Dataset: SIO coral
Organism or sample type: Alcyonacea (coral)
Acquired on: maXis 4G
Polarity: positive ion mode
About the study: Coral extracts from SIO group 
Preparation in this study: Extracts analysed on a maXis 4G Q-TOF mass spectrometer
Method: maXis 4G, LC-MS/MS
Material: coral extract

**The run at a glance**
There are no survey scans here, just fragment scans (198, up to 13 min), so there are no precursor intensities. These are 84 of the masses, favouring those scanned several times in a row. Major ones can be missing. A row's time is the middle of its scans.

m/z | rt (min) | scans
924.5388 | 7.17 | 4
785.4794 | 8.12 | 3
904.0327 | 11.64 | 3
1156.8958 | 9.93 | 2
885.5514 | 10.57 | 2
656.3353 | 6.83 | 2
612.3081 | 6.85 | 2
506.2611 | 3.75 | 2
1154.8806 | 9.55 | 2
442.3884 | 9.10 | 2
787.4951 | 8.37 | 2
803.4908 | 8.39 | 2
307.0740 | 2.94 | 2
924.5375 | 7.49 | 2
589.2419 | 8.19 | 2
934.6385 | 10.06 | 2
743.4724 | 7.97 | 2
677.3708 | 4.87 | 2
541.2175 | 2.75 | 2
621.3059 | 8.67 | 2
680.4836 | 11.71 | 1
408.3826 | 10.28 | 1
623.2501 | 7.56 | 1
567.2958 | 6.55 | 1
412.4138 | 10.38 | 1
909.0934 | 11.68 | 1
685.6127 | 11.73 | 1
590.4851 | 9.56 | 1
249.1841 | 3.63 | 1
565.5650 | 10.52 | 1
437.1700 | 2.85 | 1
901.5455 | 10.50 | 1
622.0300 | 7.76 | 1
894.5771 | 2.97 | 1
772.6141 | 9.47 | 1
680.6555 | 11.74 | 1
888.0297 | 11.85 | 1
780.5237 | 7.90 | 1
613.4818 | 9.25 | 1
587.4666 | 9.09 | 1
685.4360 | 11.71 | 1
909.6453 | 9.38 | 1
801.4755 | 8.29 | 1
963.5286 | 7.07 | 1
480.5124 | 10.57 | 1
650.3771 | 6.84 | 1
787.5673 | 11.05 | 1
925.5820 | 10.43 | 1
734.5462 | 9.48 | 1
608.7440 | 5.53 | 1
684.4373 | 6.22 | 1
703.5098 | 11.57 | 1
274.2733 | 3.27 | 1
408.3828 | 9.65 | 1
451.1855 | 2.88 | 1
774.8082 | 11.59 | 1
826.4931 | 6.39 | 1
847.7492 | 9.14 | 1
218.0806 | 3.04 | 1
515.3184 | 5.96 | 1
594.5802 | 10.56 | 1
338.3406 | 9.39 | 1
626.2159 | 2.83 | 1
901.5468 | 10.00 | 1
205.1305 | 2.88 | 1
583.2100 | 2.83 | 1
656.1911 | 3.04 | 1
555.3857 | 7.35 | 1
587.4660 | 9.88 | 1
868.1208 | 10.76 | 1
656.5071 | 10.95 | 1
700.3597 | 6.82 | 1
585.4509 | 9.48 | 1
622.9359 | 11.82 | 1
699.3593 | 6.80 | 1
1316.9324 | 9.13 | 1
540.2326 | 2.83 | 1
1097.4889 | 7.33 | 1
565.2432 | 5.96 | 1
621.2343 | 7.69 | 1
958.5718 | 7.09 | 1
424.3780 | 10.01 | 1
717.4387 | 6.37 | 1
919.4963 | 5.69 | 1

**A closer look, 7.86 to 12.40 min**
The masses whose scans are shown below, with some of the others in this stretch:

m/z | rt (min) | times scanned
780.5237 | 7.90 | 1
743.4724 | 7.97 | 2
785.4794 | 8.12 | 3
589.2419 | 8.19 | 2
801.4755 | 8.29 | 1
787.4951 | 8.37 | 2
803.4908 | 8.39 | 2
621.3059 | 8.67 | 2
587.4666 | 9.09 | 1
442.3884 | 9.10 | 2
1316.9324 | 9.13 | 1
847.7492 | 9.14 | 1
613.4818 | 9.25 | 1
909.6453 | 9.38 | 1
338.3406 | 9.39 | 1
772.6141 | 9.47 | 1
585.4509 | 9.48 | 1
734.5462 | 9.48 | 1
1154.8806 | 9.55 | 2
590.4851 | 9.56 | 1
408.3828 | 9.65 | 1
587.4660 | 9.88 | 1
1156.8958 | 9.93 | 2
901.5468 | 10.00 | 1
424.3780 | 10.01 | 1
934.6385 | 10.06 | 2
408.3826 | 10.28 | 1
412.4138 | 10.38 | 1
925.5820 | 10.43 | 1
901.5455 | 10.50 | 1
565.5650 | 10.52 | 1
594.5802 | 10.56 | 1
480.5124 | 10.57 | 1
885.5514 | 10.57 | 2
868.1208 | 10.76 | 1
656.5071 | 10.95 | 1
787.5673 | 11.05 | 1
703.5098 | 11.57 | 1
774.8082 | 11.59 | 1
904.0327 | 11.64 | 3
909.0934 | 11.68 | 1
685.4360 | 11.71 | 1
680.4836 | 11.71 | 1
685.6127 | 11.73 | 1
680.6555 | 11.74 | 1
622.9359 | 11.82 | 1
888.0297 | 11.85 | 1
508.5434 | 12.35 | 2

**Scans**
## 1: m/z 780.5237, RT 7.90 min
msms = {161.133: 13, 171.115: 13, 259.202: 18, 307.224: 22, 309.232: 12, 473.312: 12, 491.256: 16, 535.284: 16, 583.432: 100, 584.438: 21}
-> Unassigned.

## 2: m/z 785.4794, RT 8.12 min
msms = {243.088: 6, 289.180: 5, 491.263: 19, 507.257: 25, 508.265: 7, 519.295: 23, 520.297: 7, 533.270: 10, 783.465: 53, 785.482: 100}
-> Unknown.

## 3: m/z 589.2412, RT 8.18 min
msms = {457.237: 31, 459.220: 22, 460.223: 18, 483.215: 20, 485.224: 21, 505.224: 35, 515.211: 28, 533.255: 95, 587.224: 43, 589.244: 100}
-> The ion is C35H33N4O5+. This scan alone may not settle the call.

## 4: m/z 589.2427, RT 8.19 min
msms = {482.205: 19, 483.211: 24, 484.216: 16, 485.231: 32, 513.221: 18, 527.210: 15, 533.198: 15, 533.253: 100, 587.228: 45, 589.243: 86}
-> Ion C35H33N4O5+, likely [M+H]+ of C35H32N4O5; structure open.

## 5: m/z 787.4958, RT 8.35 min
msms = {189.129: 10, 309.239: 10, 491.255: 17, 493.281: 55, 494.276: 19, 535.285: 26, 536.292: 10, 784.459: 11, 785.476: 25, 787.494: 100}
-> No confident match or formula.

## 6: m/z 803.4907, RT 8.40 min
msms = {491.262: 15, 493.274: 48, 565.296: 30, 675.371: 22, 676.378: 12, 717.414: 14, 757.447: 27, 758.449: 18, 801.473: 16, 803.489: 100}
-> Mass differences fit C2H6O to 757.447.

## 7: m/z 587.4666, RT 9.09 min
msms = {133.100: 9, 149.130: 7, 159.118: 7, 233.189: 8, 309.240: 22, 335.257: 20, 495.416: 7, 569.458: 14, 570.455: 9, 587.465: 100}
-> Tentative composition C37H63O5+.
Annotated peaks: 587.465 precursor | 495.416 C34H55O2+ | 335.257 C21H35O3+ | 309.240 C19H33O3+ | 233.189 C16H25O+ | 133.100 C10H13+

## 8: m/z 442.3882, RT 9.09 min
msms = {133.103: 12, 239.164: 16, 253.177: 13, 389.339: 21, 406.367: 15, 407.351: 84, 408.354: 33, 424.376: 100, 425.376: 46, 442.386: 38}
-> The ion is C26H52NO4+.
Annotated peaks: 442.386 precursor | 424.376 C26H50NO3+ | 407.351 C26H47O3+ | 406.367 C26H48NO2+ | 389.339 C26H45O2+ | 239.164 C14H23O3+

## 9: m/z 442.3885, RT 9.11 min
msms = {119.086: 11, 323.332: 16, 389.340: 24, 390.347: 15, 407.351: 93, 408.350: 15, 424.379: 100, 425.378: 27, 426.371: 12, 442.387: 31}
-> The ion is C26H52NO4+.
Annotated peaks: 442.387 precursor | 424.379 C26H50NO3+ | 407.351 C26H47O3+ | 390.347 C26H46O2+• | 389.340 C26H45O2+ | 119.086 C9H11+

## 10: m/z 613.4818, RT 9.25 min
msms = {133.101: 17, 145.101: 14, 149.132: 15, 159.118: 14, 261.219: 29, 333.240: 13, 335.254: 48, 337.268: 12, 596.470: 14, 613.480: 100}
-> Tentative composition C39H65O5+.

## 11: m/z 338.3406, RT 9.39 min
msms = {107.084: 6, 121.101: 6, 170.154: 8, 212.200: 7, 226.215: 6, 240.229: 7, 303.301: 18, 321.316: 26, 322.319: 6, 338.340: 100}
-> The ion is C22H44NO+.

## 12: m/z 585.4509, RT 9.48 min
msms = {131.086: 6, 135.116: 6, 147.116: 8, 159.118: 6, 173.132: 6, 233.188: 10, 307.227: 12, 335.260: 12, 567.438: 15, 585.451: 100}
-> Tentative composition C37H61O5+.
Annotated peaks: 585.451 precursor | 567.438 C37H59O4+ | 307.227 C19H31O3+ | 233.188 C16H25O+ | 173.132 C13H17+ | 147.116 C11H15+ | 135.116 C10H15+ | 131.086 C10H11+

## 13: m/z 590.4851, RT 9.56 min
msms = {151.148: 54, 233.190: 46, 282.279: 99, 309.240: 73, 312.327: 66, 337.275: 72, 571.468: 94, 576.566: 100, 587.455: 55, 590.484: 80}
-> Low-mass fragments fit 151.148 C11H19+.

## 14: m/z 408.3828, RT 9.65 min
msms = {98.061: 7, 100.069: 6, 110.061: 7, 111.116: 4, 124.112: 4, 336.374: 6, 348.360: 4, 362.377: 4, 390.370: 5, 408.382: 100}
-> Tentative composition C26H50NO2+.

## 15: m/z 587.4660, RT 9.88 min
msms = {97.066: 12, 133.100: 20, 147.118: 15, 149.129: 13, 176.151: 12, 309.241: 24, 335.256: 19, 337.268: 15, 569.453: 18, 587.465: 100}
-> Tentative composition C37H63O5+.

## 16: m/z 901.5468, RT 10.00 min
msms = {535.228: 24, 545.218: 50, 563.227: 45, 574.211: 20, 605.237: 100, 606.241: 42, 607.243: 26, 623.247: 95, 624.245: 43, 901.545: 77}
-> Ion C55H73N4O7+, likely [M+H]+ of C55H72N4O7; structure open.
Annotated peaks: 901.545 precursor | 623.247 C35H35N4O7+ | 605.237 C35H33N4O6+ | 563.227 C33H31N4O5+ | 545.218 C33H29N4O4+ | 535.228 C29H33N3O7+•
Ranked candidates for C55H72N4O7 [M+H]+: C=Cc1c(C)c2cc3nc(c4c5[nH]c(cc6nc(cc1[nH]2)C(C=O)=C6CC)c(C)c5C(=O)C4(O)C(=O)OC)C(CCC(=O)OCC=C(C)CCCC(C)CCCC(C)CCCC(C)C)C3C: 0.30 | not listed: 0.70

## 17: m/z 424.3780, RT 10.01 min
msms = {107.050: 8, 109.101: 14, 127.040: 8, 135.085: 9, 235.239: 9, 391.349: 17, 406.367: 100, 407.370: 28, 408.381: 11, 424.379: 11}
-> The ion is C26H50NO3+.
Annotated peaks: 424.379 precursor | 406.367 C26H48NO2+ | 109.101 C8H13+ | 107.050 C7H7O+

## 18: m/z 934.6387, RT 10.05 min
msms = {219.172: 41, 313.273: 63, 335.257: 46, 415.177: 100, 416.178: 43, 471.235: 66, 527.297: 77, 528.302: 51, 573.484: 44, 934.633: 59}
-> Tentative composition C56H88NO10+.
Annotated peaks: 934.633 precursor | 573.484 C37H65O4+ | 527.297 C31H43O7+ | 471.235 C27H35O7+ | 415.177 C26H25NO4+• | 335.257 C21H35O3+ | 313.273 C19H37O3+

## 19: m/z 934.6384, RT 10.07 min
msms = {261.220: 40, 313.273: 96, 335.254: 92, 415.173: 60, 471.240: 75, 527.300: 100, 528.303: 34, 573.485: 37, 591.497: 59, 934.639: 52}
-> Tentative composition C56H88NO10+.
Annotated peaks: 934.639 precursor | 591.497 C37H67O5+ | 573.485 C37H65O4+ | 527.300 C31H43O7+ | 471.240 C30H33NO4+• | 415.173 C23H27O7+ | 313.273 C19H37O3+ | 261.220 C18H29O+

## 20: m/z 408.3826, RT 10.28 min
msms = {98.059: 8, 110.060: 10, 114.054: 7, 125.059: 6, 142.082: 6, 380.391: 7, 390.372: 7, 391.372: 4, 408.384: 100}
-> Tentative composition C26H50NO2+.
Annotated peaks: 408.384 precursor | 390.372 C26H48NO+ | 125.059 C7H9O2+ | 114.054 C5H8NO2+ | 110.060 C6H8NO+ | 98.059 C5H8NO+
Ranked candidates for C26H49NO2 [M+H]+: 1-docosylpyrrole-2,5-diol, CCCCCCCCCCCCCCCCCCCCCCn1c(O)ccc1O: 0.23 | not listed: 0.77

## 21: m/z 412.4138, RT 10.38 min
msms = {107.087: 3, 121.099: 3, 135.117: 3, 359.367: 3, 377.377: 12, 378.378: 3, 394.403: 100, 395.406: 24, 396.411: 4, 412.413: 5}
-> The ion is C26H54NO2+.
Annotated peaks: 412.413 precursor | 394.403 C26H52NO+ | 377.377 C26H49O+

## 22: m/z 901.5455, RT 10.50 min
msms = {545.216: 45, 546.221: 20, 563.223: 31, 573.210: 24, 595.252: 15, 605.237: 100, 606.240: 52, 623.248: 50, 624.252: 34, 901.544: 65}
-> Ion C55H73N4O7+, likely [M+H]+ of C55H72N4O7; structure open.
Annotated peaks: 901.544 precursor | 624.252 C35H36N4O7+• | 623.248 C35H35N4O7+ | 605.237 C35H33N4O6+ | 595.252 C34H35N4O6+ | 573.210 C34H29N4O5+ | 545.216 C33H29N4O4+
Ranked candidates for C55H72N4O7 [M+H]+: C=Cc1c(C)c2cc3nc(c4c5[nH]c(cc6nc(cc1[nH]2)C(C=O)=C6CC)c(C)c5C(=O)C4(O)C(=O)OC)C(CCC(=O)OCC=C(C)CCCC(C)CCCC(C)CCCC(C)C)C3C: 0.31 | not listed: 0.69

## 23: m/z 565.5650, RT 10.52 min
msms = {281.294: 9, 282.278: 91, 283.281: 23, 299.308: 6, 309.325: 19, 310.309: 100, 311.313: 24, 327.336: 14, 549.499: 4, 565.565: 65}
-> Tentative composition C36H73N2O2+. This spectrum alone may not be enough to confirm it.
Annotated peaks: 565.565 precursor | 327.336 C20H43N2O+ | 310.309 C20H40NO+ | 309.325 C20H41N2+ | 282.278 C18H36NO+ | 281.294 C18H37N2+
Ranked candidates for C36H72N2O2 [M+H]+: N-[2-(hexadecanoylamino)ethyl]octadecanamide, CCCCCCCCCCCCCCCCCC(=O)NCCNC(=O)CCCCCCCCCCCCCCC: 0.11 | CCCCCCCCCCCCCCCC(=O)NCCN(CC)C(=O)CCCCCCCCCCCCCCC (in silico): 0.05 | not listed: 0.84

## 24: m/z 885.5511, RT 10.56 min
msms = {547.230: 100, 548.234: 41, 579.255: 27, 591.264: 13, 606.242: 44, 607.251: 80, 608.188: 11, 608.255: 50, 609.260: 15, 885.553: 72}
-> Ion C55H73N4O6+, likely [M+H]+ of C55H72N4O6; structure open.
Annotated peaks: 885.553 precursor | 607.251 C35H35N4O6+ | 579.255 C34H35N4O5+ | 547.230 C33H31N4O4+

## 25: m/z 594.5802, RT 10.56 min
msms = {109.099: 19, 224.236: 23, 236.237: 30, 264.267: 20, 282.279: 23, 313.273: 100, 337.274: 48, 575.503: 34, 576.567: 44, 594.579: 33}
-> Tentative composition C38H76NO3+. Class: Sphingolipids.
Annotated peaks: 594.579 precursor | 576.567 C38H74NO2+ | 313.273 C19H37O3+ | 282.279 C18H36NO+ | 264.267 C18H34N+ | 236.237 C16H30N+ | 224.236 C15H30N+

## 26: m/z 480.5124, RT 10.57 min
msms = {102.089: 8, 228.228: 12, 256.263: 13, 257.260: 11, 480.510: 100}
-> The ion is C32H66NO+. This scan alone may not settle the call.

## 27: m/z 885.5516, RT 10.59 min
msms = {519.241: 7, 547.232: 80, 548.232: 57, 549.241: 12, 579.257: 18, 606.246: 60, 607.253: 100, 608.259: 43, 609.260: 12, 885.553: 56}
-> Ion C55H73N4O6+, likely [M+H]+ of C55H72N4O6; structure open.
Annotated peaks: 885.553 precursor | 607.253 C35H35N4O6+ | 606.246 C35H34N4O6+• | 579.257 C34H35N4O5+ | 548.232 C34H32N2O5+• | 547.232 C33H31N4O4+

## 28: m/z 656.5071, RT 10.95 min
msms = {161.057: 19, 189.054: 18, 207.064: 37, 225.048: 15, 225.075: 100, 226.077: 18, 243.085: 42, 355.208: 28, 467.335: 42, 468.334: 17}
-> Ion C37H70NO8+, likely [M+NH4]+ of C37H66O8; structure open.
Annotated peaks: 467.335 C27H47O6+ | 243.085 C11H15O6+ | 225.075 C11H13O5+ | 207.064 C11H11O4+ | 189.054 C11H9O3+

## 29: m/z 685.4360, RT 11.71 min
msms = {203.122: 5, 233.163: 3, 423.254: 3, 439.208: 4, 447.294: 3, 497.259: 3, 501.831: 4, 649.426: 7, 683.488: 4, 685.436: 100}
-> Tentative composition C42H63NaO4P+. This ion alone may not settle the call.

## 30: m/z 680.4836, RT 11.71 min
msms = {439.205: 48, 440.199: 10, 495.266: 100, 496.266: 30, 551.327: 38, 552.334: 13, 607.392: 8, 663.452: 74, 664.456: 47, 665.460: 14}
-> [M+NH4]+ of C42H63O4P; probably Tris(2,4-di-tert-butylphenyl)phosphate, CC(C)(C)c1ccc(OP(=O)(Oc2ccc(C(C)(C)C)cc2C(C)(C)C)Oc2ccc(C(C)(C)C)cc2C(C)(C)C)c(C(C)(C)C)c1 or a near isomer.
Annotated peaks: 664.456 C42H65O4P+• | 663.452 C42H64O4P+ | 607.392 C38H56O4P+ | 552.334 C34H49O4P+• | 551.327 C34H48O4P+ | 495.266 C30H40O4P+ | 440.199 C25H31NO4P+
Ranked candidates for C42H63O4P [M+NH4]+: Tris(2,4-di-tert-butylphenyl)phosphate, CC(C)(C)c1ccc(OP(=O)(Oc2ccc(C(C)(C)C)cc2C(C)(C)C)Oc2ccc(C(C)(C)C)cc2C(C)(C)C)c(C(C)(C)C)c1: 0.49 | tris(3,5-ditert-butylphenyl) phosphate, CC(C)(C)c1cc(OP(=O)(Oc2cc(C(C)(C)C)cc(C(C)(C)C)c2)Oc2cc(C(C)(C)C)cc(C(C)(C)C)c2)cc(C(C)(C)C)c1: 0.07 | not listed: 0.44

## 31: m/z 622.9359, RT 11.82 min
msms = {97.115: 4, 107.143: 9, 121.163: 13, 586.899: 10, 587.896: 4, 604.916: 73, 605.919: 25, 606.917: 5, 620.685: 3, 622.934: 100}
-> Reads as inorganic or metal-containing ion.

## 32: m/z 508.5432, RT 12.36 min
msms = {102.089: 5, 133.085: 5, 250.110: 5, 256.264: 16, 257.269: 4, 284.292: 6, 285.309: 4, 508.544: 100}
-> Tentatively N-octadecylhexadecanamide, CCCCCCCCCCCCCCCCCCNC(=O)CCCCCCCCCCCCCCC or a related isomer (C34H69NO, [M+H]+).

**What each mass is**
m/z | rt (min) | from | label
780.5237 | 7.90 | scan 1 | unlabelled
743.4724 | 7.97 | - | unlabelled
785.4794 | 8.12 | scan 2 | unlabelled
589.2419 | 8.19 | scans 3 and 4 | probably C35H32N4O5 [M+H]+
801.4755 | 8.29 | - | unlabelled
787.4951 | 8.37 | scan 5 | unlabelled
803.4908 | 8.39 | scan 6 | unlabelled
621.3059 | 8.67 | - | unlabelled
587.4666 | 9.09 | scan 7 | tentatively C37H63O5+
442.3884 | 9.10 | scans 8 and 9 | C26H52NO4+
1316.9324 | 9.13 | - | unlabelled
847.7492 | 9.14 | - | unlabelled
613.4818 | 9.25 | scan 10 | tentatively C39H65O5+
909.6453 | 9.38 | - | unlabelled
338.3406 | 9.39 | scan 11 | probably C22H44NO+
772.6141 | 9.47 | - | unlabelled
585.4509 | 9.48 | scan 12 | tentatively C37H61O5+
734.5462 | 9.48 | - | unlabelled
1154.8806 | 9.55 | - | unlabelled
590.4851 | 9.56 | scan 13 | unlabelled
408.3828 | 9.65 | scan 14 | tentatively C26H50NO2+
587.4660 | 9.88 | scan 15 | tentatively C37H63O5+
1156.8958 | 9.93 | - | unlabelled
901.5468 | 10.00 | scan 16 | probably C55H72N4O7 [M+H]+
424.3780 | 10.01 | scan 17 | C26H50NO3+
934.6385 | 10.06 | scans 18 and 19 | tentatively C56H88NO10+
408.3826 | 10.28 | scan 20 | tentatively C26H50NO2+
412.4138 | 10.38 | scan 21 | C26H54NO2+
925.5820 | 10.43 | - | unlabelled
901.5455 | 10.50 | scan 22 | probably C55H72N4O7 [M+H]+
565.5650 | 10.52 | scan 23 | tentatively C36H73N2O2+
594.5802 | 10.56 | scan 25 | tentatively C38H76NO3+
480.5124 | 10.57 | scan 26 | probably C32H66NO+
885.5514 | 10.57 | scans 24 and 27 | probably C55H72N4O6 [M+H]+
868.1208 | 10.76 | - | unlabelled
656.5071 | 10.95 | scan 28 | probably C37H66O8 [M+NH4]+
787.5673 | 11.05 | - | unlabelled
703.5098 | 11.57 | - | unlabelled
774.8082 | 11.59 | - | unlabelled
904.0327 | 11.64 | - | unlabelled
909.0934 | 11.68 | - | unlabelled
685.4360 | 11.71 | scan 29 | tentatively C42H63NaO4P+
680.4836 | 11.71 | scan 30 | likely Tris(2,4-di-tert-butylphenyl)phosphate or an isomer, C42H63O4P [M+NH4]+, usually a lab contaminant
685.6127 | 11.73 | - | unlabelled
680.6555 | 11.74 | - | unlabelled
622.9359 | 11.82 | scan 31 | probably an inorganic or metal-containing ion
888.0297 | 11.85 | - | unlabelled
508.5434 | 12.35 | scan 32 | tentatively N-octadecylhexadecanamide or an isomer, C34H69NO [M+H]+